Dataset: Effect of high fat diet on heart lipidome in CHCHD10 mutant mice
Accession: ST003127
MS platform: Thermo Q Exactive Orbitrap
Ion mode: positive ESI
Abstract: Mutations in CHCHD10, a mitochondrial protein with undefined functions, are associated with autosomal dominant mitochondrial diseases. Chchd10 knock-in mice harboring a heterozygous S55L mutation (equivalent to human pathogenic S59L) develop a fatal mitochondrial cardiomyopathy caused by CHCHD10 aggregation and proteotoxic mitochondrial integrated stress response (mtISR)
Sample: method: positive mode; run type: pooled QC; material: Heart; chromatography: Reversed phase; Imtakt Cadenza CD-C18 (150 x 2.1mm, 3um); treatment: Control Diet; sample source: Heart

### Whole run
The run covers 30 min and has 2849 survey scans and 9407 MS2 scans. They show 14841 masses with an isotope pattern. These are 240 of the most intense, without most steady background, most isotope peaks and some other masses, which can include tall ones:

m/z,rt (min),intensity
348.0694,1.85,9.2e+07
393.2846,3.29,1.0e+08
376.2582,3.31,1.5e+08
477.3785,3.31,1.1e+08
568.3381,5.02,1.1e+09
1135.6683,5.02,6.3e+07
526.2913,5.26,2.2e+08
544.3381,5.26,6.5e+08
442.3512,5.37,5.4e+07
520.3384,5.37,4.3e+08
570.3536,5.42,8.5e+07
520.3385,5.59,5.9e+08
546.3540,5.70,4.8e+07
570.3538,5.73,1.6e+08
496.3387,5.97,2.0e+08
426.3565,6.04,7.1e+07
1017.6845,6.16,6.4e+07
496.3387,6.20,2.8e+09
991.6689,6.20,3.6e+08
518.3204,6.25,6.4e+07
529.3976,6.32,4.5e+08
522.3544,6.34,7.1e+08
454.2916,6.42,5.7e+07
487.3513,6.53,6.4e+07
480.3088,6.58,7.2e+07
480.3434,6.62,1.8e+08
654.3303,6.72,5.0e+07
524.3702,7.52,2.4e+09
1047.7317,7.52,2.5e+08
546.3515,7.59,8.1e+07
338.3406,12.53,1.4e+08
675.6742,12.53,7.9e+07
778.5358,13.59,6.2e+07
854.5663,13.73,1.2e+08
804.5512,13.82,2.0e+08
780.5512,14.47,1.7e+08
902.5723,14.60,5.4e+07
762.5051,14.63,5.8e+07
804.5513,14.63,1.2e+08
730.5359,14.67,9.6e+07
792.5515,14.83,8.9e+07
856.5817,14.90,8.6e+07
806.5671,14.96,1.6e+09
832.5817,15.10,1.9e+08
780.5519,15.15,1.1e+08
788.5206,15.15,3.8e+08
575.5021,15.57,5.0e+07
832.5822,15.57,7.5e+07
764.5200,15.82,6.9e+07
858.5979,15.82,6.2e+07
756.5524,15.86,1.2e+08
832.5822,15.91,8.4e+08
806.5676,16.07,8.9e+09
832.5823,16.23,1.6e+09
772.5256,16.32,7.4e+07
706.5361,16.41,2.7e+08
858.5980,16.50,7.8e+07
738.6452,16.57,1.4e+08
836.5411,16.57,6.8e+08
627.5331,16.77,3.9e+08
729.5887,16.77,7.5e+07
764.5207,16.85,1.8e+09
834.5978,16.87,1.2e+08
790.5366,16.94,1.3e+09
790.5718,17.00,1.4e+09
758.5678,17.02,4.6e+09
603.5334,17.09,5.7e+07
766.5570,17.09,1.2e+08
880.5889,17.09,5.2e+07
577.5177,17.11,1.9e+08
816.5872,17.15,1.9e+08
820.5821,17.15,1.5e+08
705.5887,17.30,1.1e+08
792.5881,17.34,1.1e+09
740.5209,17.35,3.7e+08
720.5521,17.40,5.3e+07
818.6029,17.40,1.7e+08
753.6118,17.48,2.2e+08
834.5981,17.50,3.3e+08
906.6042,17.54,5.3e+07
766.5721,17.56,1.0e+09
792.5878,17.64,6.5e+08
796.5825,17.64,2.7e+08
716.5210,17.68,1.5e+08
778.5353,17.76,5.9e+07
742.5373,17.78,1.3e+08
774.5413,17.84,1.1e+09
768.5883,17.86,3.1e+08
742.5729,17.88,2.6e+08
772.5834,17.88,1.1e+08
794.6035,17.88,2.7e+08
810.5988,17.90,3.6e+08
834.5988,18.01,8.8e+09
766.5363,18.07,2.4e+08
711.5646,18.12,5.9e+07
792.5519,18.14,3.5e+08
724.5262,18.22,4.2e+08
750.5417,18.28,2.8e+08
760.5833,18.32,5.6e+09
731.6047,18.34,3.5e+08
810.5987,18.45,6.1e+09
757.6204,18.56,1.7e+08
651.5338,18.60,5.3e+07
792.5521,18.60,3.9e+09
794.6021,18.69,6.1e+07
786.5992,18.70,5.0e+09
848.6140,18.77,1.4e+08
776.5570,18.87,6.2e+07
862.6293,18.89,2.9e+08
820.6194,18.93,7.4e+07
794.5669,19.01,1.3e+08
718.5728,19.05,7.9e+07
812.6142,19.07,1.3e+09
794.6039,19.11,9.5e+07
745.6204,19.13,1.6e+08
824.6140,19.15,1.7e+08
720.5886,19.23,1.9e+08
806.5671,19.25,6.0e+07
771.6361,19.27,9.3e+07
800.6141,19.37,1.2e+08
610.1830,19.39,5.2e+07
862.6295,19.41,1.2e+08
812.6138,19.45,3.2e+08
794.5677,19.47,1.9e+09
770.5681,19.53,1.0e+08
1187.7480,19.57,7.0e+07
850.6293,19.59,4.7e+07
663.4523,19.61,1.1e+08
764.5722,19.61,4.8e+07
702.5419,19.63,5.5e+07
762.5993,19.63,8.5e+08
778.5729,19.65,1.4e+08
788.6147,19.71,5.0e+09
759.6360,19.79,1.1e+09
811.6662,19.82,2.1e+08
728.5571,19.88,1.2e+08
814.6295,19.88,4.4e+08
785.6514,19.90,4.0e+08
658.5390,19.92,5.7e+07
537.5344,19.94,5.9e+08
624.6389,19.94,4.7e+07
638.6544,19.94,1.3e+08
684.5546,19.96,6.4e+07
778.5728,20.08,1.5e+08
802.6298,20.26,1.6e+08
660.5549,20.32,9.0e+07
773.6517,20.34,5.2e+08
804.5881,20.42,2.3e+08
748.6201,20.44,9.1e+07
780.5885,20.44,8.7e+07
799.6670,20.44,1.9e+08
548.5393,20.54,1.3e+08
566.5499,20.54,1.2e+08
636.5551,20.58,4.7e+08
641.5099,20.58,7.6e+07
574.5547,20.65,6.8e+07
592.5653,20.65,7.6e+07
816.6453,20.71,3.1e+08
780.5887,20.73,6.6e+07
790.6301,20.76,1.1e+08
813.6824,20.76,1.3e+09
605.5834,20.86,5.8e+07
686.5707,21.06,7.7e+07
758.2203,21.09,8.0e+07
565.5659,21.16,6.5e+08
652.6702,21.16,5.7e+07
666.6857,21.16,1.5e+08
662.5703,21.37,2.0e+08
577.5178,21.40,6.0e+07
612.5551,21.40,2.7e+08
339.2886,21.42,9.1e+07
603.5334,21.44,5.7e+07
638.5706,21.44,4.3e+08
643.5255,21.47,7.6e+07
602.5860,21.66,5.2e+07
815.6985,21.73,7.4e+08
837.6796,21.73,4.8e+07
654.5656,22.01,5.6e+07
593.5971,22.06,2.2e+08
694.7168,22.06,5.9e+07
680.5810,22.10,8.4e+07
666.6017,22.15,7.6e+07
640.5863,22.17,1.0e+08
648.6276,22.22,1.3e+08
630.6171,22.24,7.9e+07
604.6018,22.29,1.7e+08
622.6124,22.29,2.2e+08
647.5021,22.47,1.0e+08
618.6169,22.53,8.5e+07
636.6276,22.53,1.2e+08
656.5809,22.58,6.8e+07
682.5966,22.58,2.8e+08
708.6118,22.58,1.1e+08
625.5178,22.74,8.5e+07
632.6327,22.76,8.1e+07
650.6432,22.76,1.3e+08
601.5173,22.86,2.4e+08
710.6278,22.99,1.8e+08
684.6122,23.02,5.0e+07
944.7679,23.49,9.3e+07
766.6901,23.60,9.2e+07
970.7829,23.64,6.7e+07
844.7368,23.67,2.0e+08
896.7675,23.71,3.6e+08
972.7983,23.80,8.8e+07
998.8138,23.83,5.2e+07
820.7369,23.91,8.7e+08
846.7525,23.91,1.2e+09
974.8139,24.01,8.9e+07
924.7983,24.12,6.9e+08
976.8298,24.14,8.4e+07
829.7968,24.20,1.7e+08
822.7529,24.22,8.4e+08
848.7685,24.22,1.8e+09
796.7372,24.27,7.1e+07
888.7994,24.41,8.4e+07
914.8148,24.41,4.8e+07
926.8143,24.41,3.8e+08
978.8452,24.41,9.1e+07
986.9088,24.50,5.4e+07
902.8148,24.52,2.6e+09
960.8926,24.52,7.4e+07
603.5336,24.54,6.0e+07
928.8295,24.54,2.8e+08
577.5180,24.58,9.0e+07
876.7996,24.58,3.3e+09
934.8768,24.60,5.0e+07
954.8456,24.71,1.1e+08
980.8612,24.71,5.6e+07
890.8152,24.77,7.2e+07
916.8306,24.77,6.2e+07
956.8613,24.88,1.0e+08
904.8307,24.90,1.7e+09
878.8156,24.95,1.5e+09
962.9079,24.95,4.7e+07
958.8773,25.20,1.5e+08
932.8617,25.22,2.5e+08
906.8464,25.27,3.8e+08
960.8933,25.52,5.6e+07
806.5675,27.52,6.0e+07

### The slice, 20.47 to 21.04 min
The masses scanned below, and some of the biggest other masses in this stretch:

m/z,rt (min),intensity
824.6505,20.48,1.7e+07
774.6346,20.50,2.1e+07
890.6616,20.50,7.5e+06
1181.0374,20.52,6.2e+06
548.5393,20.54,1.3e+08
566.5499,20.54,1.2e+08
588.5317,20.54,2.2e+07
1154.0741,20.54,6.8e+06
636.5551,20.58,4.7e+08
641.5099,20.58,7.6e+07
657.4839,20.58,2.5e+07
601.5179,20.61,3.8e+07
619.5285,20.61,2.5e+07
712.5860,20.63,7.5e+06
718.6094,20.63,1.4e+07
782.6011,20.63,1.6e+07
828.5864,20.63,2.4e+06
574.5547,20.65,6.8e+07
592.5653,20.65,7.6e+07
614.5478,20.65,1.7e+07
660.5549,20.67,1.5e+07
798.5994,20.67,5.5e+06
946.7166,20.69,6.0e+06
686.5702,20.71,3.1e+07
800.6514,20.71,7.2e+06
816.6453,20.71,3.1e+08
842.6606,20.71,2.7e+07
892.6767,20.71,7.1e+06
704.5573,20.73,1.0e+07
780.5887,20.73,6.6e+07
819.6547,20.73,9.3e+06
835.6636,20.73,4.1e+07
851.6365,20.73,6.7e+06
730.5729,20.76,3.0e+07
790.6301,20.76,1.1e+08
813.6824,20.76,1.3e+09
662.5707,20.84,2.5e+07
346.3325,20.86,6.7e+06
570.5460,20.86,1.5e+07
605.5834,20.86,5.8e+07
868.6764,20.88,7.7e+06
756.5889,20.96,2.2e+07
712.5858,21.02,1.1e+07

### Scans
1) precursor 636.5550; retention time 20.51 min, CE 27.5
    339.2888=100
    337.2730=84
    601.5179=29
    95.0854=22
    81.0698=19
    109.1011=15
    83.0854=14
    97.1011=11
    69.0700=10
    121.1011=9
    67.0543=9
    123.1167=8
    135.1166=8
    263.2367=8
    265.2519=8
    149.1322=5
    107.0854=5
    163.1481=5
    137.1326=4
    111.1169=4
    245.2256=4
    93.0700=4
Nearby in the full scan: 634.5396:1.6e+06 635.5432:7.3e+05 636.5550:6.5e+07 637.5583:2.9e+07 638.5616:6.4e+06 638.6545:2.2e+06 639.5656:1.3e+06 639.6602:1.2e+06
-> Fragments are those of a diacylglycerol. Mass fits DG 18:1_18:2, C39H70O5, as [M+NH4]+.
Annotated peaks: 67.0543 C5H7+; 69.0700 C5H9+; 81.0698 C6H9+; 83.0854 C6H11+; 93.0700 C7H9+; 95.0854 C7H11+; 97.1011 C7H13+; 107.0854 C8H11+; 109.1011 C8H13+; 111.1169 C8H15+; 121.1011 C9H13+; 123.1167 C9H15+; 135.1166 C10H15+; 137.1326 C10H17+; 149.1322 C11H17+; 163.1481 C12H19+; 245.2256 C18H29+; 263.2367 C18H31O+; 265.2519 C18H33O+; 337.2730 C21H37O3+; 339.2888 C21H39O3+; 601.5179 C39H69O4+ (H2O + NH3 lost)

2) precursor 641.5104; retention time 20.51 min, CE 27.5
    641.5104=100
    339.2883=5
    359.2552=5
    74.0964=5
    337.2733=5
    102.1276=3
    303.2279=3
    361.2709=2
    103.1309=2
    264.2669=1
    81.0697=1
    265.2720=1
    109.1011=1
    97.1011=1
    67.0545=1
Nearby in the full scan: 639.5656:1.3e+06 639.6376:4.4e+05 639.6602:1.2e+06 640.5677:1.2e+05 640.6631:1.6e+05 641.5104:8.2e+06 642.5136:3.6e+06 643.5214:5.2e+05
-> Appears at about the same time as scan 1, and the two masses fit one molecule, C39H70O5, as [M+NH4]+ there and [M+Na]+ here. So this ion is probably C39H70NaO5+.
Annotated peaks: 67.0545 C5H7+; 81.0697 C6H9+; 97.1011 C7H13+; 109.1011 C8H13+; 303.2279 C18H32NaO2+; 337.2733 C21H37O3+; 339.2883 C21H39O3+; 359.2552 C21H36NaO3+; 361.2709 C21H38NaO3+; 641.5104 C39H70NaO5+ (precursor)

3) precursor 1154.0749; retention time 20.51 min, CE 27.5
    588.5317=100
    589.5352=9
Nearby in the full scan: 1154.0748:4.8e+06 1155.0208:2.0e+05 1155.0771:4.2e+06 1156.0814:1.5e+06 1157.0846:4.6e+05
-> Best ion formula, uncertain: C72H142N2NaO6+. This ion alone may not settle the call. Much of the strong signal is not assigned to this ion.

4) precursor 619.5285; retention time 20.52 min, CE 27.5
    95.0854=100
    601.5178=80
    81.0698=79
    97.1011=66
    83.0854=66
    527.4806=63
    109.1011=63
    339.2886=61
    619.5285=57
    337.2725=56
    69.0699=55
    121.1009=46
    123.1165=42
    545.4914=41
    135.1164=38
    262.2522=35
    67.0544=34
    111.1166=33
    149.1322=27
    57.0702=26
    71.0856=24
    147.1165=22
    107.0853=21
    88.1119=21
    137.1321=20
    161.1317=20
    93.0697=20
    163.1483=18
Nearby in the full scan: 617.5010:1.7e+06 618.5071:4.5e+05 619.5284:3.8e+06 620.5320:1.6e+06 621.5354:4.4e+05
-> Elutes with scan 1, and together they fit one molecule, C39H70O5, as [M+NH4]+ there and [M+H]+ here. The ion is then C39H71O5+.
Annotated peaks: 57.0702 C4H9+; 67.0544 C5H7+; 69.0699 C5H9+; 71.0856 C5H11+; 81.0698 C6H9+; 83.0854 C6H11+; 93.0697 C7H9+; 95.0854 C7H11+; 97.1011 C7H13+; 107.0853 C8H11+; 109.1011 C8H13+; 111.1166 C8H15+; 121.1009 C9H13+; 123.1165 C9H15+; 135.1164 C10H15+; 137.1321 C10H17+; 147.1165 C11H15+; 149.1322 C11H17+; 161.1317 C12H17+; 163.1483 C12H19+; 337.2725 C21H37O3+; 339.2886 C21H39O3+; 527.4806 C36H63O2+ (C3H8O3 lost); 545.4914 C36H65O3+ (C3H6O2 lost); 601.5178 C39H69O4+ (H2O lost); 619.5285 C39H71O5+ (precursor)

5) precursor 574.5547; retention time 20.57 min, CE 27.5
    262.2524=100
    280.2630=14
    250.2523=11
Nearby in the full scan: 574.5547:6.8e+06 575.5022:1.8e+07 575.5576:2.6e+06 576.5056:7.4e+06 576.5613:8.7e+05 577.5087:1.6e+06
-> Likely formula C38H73NO3 ([M+H-H2O]+, ion C38H72NO2+). (p = 0.99).
Annotated peaks: 250.2523 C17H32N+; 262.2524 C18H32N+; 280.2630 C18H34NO+

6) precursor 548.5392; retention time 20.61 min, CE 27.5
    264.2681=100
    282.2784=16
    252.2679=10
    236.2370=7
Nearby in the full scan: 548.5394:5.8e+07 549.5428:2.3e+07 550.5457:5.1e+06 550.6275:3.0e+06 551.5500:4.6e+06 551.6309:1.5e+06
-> The fragments point to ceramide: Cer 18:1;O2/18:0, C36H71NO3, [M+H-H2O]+.
Annotated peaks: 236.2370 C16H30N+; 252.2679 C17H34N+; 264.2681 C18H34N+; 282.2784 C18H36NO+

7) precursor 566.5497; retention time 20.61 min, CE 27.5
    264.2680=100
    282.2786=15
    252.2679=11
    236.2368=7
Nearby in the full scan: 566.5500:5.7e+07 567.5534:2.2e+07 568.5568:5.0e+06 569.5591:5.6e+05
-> Cer 18:1;O2/18:0, C36H71NO3, [M+H]+; ceramide by its class-specific fragments. Double-bond positions are not determined.
Annotated peaks: 236.2368 C16H30N+; 252.2679 C17H34N+; 264.2680 C18H34N+; 282.2786 C18H36NO+

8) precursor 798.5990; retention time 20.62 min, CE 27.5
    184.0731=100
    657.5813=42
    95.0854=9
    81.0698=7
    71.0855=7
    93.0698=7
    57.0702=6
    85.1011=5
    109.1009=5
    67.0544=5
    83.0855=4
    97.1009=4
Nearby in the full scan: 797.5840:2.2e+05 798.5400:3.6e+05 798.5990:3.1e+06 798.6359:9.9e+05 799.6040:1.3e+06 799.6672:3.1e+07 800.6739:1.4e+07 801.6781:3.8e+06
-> Ion formula C45H85NO8P+; adduct and structure open. (p = 1.00).
Annotated peaks: 57.0702 C4H9+; 67.0544 C5H7+; 71.0855 C5H11+; 81.0698 C6H9+; 83.0855 C6H11+; 85.1011 C6H13+; 93.0698 C7H9+; 95.0854 C7H11+; 97.1009 C7H13+; 109.1009 C8H13+; 657.5813 C43H77O4+

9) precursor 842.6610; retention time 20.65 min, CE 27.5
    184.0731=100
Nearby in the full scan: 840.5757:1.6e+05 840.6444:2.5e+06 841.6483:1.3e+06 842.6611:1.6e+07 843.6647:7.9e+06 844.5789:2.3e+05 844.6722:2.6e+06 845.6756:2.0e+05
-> Likely formula C48H92NO8P ([M+H]+, ion C48H93NO8P+). (p = 1.00)

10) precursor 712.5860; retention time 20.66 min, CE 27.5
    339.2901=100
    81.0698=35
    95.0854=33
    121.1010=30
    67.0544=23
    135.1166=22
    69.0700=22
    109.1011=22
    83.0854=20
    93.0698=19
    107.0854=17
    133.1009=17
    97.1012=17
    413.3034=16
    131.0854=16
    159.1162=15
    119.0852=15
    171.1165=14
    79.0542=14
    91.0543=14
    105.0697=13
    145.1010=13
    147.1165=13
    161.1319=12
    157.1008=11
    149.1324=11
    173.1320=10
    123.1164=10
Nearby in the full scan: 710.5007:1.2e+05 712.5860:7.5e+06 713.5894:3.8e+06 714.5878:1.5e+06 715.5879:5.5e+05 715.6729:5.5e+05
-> Best ion formula, uncertain: C45H78NO5+.
Annotated peaks: 67.0544 C5H7+; 69.0700 C5H9+; 79.0542 C6H7+; 81.0698 C6H9+; 83.0854 C6H11+; 91.0543 C7H7+; 93.0698 C7H9+; 95.0854 C7H11+; 97.1012 C7H13+; 105.0697 C8H9+; 107.0854 C8H11+; 109.1011 C8H13+; 119.0852 C9H11+; 121.1010 C9H13+; 123.1164 C9H15+; 131.0854 C10H11+; 133.1009 C10H13+; 135.1166 C10H15+; 145.1010 C11H13+; 147.1165 C11H15+; 149.1324 C11H17+; 157.1008 C12H13+; 159.1162 C12H15+; 161.1319 C12H17+; 171.1165 C13H15+; 173.1320 C13H17+; 339.2901 C21H39O3+; 413.3034 C27H41O3+

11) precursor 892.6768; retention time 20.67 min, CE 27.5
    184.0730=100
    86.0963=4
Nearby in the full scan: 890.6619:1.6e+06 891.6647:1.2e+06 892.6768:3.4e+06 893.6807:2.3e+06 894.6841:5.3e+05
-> [M+H]+ of PC 44:5, C52H94NO8P. (p = 0.94).
Annotated peaks: 86.0963 C5H12N+

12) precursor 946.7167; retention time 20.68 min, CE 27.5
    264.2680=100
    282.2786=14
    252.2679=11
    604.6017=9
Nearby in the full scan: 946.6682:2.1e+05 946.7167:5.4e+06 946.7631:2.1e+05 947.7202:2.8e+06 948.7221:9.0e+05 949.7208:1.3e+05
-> Likely formula C52H99NO13 ([M+H]+, ion C52H100NO13+). (p = 0.99).
Annotated peaks: 252.2679 C17H34N+; 264.2680 C18H34N+; 282.2786 C18H36NO+; 604.6017 C40H78NO2+

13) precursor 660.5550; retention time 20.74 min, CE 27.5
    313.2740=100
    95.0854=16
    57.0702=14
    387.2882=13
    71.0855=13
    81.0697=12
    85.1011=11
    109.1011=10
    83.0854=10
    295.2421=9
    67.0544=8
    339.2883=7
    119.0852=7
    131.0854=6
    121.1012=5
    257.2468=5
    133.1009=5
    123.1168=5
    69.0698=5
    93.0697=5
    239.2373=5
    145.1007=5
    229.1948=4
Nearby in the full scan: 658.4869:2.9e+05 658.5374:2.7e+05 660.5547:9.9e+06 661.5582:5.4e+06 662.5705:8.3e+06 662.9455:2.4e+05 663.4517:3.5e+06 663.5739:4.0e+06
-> diacylglycerol; DG 16:0_22:5; C41H70O5; [M+NH4]+. Chain lengths come from the fragments; sn-positions and double-bond positions are open.
Annotated peaks: 57.0702 C4H9+; 67.0544 C5H7+; 69.0698 C5H9+; 71.0855 C5H11+; 81.0697 C6H9+; 83.0854 C6H11+; 85.1011 C6H13+; 93.0697 C7H9+; 95.0854 C7H11+; 109.1011 C8H13+; 119.0852 C9H11+; 121.1012 C9H13+; 123.1168 C9H15+; 131.0854 C10H11+; 133.1009 C10H13+; 145.1007 C11H13+; 229.1948 C17H25+; 239.2373 C16H31O+; 257.2468 C16H33O2+; 295.2421 C22H31+; 313.2740 C19H37O3+; 339.2883 C21H39O3+; 387.2882 C25H39O3+

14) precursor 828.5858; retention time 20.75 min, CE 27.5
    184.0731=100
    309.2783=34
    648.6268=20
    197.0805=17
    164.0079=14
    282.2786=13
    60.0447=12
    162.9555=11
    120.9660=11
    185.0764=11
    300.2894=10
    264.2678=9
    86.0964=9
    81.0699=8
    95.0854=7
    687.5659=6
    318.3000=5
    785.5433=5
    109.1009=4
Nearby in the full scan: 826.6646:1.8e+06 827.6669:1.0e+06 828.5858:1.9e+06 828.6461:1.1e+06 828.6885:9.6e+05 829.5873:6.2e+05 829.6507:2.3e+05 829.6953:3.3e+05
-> Ion formula C44H88KNO8P+; adduct and structure open. (p = 0.94). Likely class: Glycerophospholipids. This ion alone may not settle the call.
Annotated peaks: 60.0447 C2H6NO+; 81.0699 C6H9+; 86.0964 C5H12N+; 95.0854 C7H11+; 109.1009 C8H13+; 162.9555 C2H5KO4P+; 197.0805 C10H13O4+; 264.2678 C18H34N+; 282.2786 C18H36NO+; 300.2894 C18H38NO2+; 309.2783 C20H37O2+; 318.3000 C18H40NO3+; 648.6268 C42H82NO3+; 785.5433 C42H83KO8P+ (C2H5N lost)

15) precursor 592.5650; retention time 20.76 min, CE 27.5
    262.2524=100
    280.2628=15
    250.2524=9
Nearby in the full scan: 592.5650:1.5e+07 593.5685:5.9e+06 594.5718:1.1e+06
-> Probably Cer 38:2;O2, C38H73NO3, as [M+H]+. (p = 0.71).
Annotated peaks: 250.2524 C17H32N+; 262.2524 C18H32N+; 280.2628 C18H34NO+

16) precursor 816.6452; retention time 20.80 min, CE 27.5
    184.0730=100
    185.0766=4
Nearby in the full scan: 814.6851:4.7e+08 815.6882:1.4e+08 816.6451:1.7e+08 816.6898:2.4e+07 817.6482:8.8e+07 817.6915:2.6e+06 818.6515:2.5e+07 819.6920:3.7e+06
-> Lipid: PC 38:1 (C46H90NO8P, [M+H]+). Only the total of carbons and double bonds is known.

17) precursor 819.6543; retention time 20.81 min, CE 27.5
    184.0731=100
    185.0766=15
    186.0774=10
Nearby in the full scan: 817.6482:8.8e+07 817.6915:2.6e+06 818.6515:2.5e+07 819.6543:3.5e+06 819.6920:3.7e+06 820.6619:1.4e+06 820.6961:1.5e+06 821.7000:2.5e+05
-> Likely formula C45H88NO8P ([M+NH4]+, ion C45H92N2O8P+). (p = 0.74) The spectrum may be mixed.

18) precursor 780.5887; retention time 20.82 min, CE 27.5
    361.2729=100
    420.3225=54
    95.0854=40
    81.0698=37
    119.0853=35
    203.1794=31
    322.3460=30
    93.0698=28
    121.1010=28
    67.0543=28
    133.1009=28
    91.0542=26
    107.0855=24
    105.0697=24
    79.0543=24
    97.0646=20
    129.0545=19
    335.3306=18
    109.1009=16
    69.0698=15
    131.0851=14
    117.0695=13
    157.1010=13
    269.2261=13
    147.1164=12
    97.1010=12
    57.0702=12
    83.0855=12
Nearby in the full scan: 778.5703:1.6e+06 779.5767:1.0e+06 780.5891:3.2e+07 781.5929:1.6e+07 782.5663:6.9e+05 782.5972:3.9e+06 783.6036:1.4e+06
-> Ion formula C45H83NO7P+; adduct and structure open. (p = 1.00).
Annotated peaks: 57.0702 C4H9+; 67.0543 C5H7+; 69.0698 C5H9+; 79.0543 C6H7+; 81.0698 C6H9+; 83.0855 C6H11+; 91.0542 C7H7+; 93.0698 C7H9+; 95.0854 C7H11+; 97.0646 C6H9O+; 97.1010 C7H13+; 105.0697 C8H9+; 107.0855 C8H11+; 109.1009 C8H13+; 117.0695 C9H9+; 119.0853 C9H11+; 121.1010 C9H13+; 129.0545 C6H9O3+; 131.0851 C10H11+; 133.1009 C10H13+; 147.1164 C11H15+; 157.1010 C12H13+; 203.1794 C15H23+; 269.2261 C20H29+; 322.3460 C22H44N+; 335.3306 C23H43O+; 361.2729 C23H37O3+; 420.3225 C22H47NO4P+

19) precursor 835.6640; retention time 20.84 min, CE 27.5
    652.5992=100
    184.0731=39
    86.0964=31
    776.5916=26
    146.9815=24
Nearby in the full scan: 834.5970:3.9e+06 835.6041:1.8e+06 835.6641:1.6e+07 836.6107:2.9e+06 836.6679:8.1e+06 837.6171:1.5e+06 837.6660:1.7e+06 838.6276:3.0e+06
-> Likely formula C47H93N2O6P ([M+Na]+, ion C47H93N2NaO6P+). (p = 0.95).
Annotated peaks: 86.0964 C5H12N+; 146.9815 C2H5NaO4P+; 652.5992 C42H79NNaO2+; 776.5916 C44H84NNaO6P+ (C3H9N lost)

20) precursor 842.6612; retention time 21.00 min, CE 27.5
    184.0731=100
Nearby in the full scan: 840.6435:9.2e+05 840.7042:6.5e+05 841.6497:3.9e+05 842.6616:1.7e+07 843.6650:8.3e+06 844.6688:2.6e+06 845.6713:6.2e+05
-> Likely formula C48H92NO8P ([M+H]+, ion C48H93NO8P+). (p = 1.00)

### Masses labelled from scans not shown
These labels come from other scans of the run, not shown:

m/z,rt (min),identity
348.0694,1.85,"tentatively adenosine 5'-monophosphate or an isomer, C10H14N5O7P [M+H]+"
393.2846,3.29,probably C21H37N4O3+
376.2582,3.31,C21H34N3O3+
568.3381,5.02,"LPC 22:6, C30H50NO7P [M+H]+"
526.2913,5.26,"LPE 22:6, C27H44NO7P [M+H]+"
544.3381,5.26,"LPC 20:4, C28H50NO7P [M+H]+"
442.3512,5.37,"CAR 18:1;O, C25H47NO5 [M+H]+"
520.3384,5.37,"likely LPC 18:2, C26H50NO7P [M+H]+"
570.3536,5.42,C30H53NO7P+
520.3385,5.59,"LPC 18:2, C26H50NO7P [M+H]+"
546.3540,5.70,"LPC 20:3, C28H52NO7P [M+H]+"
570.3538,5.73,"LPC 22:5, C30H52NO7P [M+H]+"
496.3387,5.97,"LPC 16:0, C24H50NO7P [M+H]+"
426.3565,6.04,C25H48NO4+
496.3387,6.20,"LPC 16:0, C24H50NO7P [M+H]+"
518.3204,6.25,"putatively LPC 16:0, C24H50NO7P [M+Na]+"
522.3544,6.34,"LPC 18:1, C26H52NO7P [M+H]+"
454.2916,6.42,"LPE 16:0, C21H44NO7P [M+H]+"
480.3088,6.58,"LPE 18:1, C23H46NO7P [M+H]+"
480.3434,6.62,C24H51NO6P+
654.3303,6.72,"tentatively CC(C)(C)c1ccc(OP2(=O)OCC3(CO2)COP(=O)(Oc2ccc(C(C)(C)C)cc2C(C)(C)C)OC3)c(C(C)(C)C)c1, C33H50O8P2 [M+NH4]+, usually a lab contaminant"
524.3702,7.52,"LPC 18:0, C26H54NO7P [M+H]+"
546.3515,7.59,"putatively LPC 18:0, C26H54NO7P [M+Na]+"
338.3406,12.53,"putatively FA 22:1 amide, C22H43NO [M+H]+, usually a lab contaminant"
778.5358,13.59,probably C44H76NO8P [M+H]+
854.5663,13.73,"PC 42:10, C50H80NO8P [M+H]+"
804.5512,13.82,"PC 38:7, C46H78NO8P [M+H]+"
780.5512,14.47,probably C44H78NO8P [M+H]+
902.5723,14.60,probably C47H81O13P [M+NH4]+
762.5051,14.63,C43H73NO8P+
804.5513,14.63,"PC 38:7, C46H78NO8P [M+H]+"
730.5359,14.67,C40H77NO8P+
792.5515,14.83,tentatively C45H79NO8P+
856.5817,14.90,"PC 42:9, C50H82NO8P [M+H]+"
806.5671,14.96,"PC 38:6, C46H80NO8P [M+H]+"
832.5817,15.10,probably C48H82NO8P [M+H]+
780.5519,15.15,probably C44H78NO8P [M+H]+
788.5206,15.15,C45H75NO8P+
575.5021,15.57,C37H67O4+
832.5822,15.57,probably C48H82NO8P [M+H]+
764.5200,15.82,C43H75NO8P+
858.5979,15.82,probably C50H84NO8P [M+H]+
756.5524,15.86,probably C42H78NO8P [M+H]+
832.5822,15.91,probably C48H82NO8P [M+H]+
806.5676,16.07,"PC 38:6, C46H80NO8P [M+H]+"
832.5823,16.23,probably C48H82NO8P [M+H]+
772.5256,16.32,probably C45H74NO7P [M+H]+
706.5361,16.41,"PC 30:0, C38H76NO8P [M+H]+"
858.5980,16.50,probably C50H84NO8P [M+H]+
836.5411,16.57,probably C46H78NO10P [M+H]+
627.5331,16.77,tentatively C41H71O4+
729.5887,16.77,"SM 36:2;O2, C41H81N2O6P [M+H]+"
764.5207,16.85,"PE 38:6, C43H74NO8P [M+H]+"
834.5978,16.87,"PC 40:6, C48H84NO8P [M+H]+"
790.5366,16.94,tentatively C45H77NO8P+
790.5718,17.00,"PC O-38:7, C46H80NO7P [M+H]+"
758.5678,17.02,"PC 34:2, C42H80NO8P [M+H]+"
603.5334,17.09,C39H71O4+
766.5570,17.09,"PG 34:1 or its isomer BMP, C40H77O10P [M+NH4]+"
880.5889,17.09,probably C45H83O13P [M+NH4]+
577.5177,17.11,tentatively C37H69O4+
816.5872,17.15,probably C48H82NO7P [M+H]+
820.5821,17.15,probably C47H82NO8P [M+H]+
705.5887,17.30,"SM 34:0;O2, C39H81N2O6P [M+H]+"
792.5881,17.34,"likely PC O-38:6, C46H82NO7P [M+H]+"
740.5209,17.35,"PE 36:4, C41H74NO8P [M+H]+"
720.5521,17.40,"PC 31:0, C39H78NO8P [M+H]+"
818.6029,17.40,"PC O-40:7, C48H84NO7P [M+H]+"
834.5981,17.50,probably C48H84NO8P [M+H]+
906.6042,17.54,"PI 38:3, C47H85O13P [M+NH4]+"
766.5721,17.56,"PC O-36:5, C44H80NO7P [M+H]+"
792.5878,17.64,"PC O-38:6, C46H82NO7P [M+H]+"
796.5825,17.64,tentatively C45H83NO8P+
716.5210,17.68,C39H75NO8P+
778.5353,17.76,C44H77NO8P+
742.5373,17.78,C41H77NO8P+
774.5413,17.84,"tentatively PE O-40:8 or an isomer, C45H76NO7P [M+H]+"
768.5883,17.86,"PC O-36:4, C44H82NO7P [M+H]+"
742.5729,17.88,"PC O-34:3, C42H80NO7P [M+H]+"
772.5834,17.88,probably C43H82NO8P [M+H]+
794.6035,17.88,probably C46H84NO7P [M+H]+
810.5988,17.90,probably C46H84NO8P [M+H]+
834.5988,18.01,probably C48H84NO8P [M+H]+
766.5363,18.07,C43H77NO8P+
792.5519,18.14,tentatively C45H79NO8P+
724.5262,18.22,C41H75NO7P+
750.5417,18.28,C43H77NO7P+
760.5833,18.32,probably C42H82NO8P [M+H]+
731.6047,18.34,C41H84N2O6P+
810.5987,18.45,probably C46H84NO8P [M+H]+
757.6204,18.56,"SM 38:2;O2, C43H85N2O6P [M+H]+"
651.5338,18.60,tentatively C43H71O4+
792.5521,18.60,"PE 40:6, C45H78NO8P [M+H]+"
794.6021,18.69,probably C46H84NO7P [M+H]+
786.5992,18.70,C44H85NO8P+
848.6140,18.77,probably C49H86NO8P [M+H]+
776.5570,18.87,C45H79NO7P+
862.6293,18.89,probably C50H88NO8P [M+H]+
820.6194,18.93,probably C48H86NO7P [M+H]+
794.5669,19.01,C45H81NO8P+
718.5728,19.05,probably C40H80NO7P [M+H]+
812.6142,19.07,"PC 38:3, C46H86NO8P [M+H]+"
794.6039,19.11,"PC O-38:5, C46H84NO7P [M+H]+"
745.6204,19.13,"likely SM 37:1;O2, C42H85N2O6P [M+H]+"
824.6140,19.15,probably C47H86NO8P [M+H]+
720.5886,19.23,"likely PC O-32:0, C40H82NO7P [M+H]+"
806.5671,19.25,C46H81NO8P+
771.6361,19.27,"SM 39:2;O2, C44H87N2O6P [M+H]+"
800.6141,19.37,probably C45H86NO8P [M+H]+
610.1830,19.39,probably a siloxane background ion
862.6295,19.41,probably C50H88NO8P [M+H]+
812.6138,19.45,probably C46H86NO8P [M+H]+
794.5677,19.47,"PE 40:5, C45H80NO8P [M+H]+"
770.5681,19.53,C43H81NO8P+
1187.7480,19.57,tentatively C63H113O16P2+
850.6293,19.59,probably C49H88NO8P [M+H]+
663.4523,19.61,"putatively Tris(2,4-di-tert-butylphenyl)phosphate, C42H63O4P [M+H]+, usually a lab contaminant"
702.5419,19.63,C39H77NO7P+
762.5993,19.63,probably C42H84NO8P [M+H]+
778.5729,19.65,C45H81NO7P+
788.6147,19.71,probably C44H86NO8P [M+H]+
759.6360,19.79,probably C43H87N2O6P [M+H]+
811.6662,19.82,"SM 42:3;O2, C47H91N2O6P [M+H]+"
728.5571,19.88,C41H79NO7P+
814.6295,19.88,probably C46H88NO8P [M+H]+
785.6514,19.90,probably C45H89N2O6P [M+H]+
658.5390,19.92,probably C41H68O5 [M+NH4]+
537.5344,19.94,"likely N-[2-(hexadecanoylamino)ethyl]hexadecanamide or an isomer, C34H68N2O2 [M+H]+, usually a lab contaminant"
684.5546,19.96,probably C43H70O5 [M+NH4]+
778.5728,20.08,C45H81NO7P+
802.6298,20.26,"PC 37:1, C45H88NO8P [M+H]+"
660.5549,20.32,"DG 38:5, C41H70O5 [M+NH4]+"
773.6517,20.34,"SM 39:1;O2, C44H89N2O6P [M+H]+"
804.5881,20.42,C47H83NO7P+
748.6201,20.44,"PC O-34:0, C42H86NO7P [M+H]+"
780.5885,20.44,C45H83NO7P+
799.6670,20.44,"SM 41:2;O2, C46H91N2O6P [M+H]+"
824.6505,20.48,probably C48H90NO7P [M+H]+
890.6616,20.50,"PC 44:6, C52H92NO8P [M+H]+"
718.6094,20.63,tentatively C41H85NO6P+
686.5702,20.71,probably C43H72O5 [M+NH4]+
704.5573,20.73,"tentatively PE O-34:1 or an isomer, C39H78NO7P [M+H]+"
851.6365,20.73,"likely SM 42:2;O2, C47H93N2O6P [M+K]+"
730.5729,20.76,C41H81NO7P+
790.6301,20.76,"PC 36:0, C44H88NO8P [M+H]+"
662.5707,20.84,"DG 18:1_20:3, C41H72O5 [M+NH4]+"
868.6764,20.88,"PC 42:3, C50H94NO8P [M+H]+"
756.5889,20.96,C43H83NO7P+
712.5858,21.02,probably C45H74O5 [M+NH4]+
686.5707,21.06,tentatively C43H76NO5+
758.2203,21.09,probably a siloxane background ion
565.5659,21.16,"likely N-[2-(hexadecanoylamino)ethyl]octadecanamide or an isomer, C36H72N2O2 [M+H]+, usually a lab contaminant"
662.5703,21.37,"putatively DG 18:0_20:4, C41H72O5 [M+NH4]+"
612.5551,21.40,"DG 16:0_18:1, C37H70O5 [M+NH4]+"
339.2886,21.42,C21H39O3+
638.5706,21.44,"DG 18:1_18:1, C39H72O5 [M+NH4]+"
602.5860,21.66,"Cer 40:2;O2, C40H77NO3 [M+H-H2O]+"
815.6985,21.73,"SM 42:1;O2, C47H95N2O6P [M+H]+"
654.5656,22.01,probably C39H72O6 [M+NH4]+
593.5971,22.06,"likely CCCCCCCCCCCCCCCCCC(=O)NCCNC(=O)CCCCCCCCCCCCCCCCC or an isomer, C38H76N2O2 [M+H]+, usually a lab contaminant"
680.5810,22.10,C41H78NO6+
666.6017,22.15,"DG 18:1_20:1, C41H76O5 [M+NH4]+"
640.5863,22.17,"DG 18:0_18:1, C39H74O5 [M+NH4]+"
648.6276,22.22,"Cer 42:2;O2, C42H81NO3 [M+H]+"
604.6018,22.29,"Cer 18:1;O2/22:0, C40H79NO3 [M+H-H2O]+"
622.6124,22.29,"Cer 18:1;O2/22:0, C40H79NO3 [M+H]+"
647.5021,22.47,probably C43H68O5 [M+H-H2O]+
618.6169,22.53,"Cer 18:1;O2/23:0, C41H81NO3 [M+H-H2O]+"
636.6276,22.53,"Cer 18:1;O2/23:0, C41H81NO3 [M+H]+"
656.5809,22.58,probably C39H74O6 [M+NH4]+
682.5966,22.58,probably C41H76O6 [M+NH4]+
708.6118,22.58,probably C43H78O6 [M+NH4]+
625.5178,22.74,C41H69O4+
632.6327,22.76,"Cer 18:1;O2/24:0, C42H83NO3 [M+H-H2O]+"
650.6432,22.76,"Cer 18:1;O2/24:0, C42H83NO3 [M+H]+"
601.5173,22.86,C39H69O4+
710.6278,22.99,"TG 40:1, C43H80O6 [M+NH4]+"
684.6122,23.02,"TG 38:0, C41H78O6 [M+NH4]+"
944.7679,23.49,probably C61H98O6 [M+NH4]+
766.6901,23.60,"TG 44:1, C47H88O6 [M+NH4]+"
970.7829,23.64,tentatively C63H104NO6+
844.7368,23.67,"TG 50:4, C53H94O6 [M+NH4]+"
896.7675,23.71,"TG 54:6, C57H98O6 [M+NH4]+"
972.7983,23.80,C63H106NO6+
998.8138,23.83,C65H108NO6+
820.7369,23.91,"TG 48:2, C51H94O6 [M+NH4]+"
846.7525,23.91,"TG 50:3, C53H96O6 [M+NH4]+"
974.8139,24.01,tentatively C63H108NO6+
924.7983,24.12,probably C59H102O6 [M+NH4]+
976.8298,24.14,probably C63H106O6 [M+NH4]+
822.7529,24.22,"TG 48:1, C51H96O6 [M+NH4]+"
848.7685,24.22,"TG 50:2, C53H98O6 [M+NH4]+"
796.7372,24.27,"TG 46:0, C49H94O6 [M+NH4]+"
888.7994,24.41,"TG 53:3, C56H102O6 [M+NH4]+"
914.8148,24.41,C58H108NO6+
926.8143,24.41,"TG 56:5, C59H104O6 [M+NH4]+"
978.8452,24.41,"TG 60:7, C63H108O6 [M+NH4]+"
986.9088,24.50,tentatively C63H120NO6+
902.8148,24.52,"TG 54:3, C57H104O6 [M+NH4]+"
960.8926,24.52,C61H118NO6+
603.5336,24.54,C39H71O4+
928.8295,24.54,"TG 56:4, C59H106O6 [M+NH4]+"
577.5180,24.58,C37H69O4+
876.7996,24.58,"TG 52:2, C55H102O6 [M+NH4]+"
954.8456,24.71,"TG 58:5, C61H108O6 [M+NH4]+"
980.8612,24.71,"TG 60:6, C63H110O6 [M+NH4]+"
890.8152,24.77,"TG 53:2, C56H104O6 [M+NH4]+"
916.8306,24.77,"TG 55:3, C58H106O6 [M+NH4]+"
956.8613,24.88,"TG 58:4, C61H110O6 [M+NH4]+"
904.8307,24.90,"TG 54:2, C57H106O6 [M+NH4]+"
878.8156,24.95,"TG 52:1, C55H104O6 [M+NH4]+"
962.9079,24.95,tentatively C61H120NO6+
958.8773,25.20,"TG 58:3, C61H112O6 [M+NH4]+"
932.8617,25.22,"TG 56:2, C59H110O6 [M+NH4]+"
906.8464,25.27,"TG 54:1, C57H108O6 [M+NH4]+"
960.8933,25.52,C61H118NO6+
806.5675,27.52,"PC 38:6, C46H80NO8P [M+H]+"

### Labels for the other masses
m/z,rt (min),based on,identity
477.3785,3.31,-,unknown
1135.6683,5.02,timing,probably [2M+H]+ of the molecule that gives 568.3381 (LPC 22:6)
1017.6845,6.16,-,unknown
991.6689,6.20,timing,probably [2M+H]+ of the molecule that gives 496.3387 (LPC 16:0)
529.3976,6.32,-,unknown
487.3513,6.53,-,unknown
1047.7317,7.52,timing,probably [2M+H]+ of the molecule that gives 524.3702 (LPC 18:0)
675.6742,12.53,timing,"probably [2M+H]+ of the molecule that gives 338.3406 (putatively FA 22:1 amide), usually a lab contaminant"
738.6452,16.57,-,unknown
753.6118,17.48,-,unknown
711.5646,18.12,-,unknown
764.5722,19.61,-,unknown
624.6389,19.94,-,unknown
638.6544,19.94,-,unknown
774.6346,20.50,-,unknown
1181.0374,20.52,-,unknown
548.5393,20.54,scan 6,"Cer 18:1;O2/18:0, C36H71NO3 [M+H-H2O]+"
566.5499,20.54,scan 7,"Cer 18:1;O2/18:0, C36H71NO3 [M+H]+"
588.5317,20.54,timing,probably [M+Na]+ of the molecule that gives 566.5499 (Cer 18:1;O2/18:0)
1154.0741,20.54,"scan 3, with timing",probably [2M+Na]+ of the molecule that gives 566.5499 (Cer 18:1;O2/18:0)
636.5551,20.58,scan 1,"DG 18:1_18:2, C39H70O5 [M+NH4]+"
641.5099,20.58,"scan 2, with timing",probably [M+Na]+ of the molecule that gives 636.5551 (DG 18:1_18:2)
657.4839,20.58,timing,probably [M+K]+ of the molecule that gives 636.5551 (DG 18:1_18:2)
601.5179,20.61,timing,probably [M+H-H2O]+ of the molecule that gives 636.5551 (DG 18:1_18:2)
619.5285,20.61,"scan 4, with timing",probably [M+H]+ of the molecule that gives 636.5551 (DG 18:1_18:2)
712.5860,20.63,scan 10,tentatively C45H78NO5+
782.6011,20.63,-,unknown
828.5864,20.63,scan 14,probably C44H88KNO8P+
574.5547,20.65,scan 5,probably C38H73NO3 [M+H-H2O]+
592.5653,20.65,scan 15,"likely Cer 38:2;O2, C38H73NO3 [M+H]+"
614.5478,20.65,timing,probably [M+Na]+ of the molecule that gives 592.5653 (likely Cer 38:2;O2)
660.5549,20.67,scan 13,"DG 16:0_22:5, C41H70O5 [M+NH4]+"
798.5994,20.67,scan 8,C45H85NO8P+
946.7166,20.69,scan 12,probably C52H99NO13 [M+H]+
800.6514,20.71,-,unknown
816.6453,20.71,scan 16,"PC 38:1, C46H90NO8P [M+H]+"
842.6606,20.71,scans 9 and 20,probably C48H92NO8P [M+H]+
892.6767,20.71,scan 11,"PC 44:5, C52H94NO8P [M+H]+"
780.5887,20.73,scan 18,C45H83NO7P+
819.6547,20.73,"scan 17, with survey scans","probably an isotope peak of 816.6453, and not the ion that its scan alone suggests"
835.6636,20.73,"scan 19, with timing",probably [M+Na]+ of the molecule that gives 851.6365 (likely SM 42:2;O2)
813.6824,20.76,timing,probably [M+H]+ of the molecule that gives 851.6365 (likely SM 42:2;O2)
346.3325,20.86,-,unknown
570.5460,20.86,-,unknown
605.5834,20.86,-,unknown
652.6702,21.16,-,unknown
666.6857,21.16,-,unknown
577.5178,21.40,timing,probably [M+H-H2O]+ of the molecule that gives 612.5551 (DG 16:0_18:1)
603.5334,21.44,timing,probably [M+H-H2O]+ of the molecule that gives 638.5706 (DG 18:1_18:1)
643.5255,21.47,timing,probably [M+Na]+ of the molecule that gives 638.5706 (DG 18:1_18:1)
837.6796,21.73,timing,probably [M+Na]+ of the molecule that gives 815.6985 (SM 42:1;O2)
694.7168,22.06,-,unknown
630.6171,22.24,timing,probably [M+H-H2O]+ of the molecule that gives 648.6276 (Cer 42:2;O2)
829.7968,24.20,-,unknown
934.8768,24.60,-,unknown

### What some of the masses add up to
- At 5.02 min, 2 masses probably come from one molecule, LPC 22:6 (C30H50NO7P): 568.3381 [M+H]+ and 1135.6683 [2M+H]+.
- At 6.20 min, 2 masses probably come from one molecule, LPC 16:0 (C24H50NO7P): 496.3387 [M+H]+ and 991.6689 [2M+H]+.
- At 7.52 min, 2 masses probably come from one molecule, LPC 18:0 (C26H54NO7P): 524.3702 [M+H]+ and 1047.7317 [2M+H]+.
- At 12.53 min, 2 masses probably come from one molecule, putatively FA 22:1 amide (C22H43NO), usually a lab contaminant: 338.3406 [M+H]+ and 675.6742 [2M+H]+.
- At 20.54 min, 3 masses probably come from one molecule, Cer 18:1;O2/18:0 (C36H71NO3): 566.5499 [M+H]+, 588.5317 [M+Na]+ and 1154.0741 [2M+Na]+.
- At 20.58 min, 5 masses probably come from one molecule, DG 18:1_18:2 (C39H70O5): 636.5551 [M+NH4]+, 619.5285 [M+H]+, 641.5099 [M+Na]+, 657.4839 [M+K]+ and 601.5179 [M+H-H2O]+.
- At 20.65 min, 2 masses probably come from one molecule, likely Cer 38:2;O2 (C38H73NO3): 592.5653 [M+H]+ and 614.5478 [M+Na]+.
- At 20.73 min, 3 masses probably come from one molecule, likely SM 42:2;O2 (C47H93N2O6P): 851.6365 [M+K]+, 813.6824 [M+H]+ and 835.6636 [M+Na]+.
- At 21.40 min, 2 masses probably come from one molecule, DG 16:0_18:1 (C37H70O5): 612.5551 [M+NH4]+ and 577.5178 [M+H-H2O]+.
- At 21.44 min, 3 masses probably come from one molecule, DG 18:1_18:1 (C39H72O5): 638.5706 [M+NH4]+, 643.5255 [M+Na]+ and 603.5334 [M+H-H2O]+.
- At 21.73 min, 2 masses probably come from one molecule, SM 42:1;O2 (C47H95N2O6P): 815.6985 [M+H]+ and 837.6796 [M+Na]+.
- At 22.22 min, 2 masses probably come from one molecule, Cer 42:2;O2 (C42H81NO3): 648.6276 [M+H]+ and 630.6171 [M+H-H2O]+.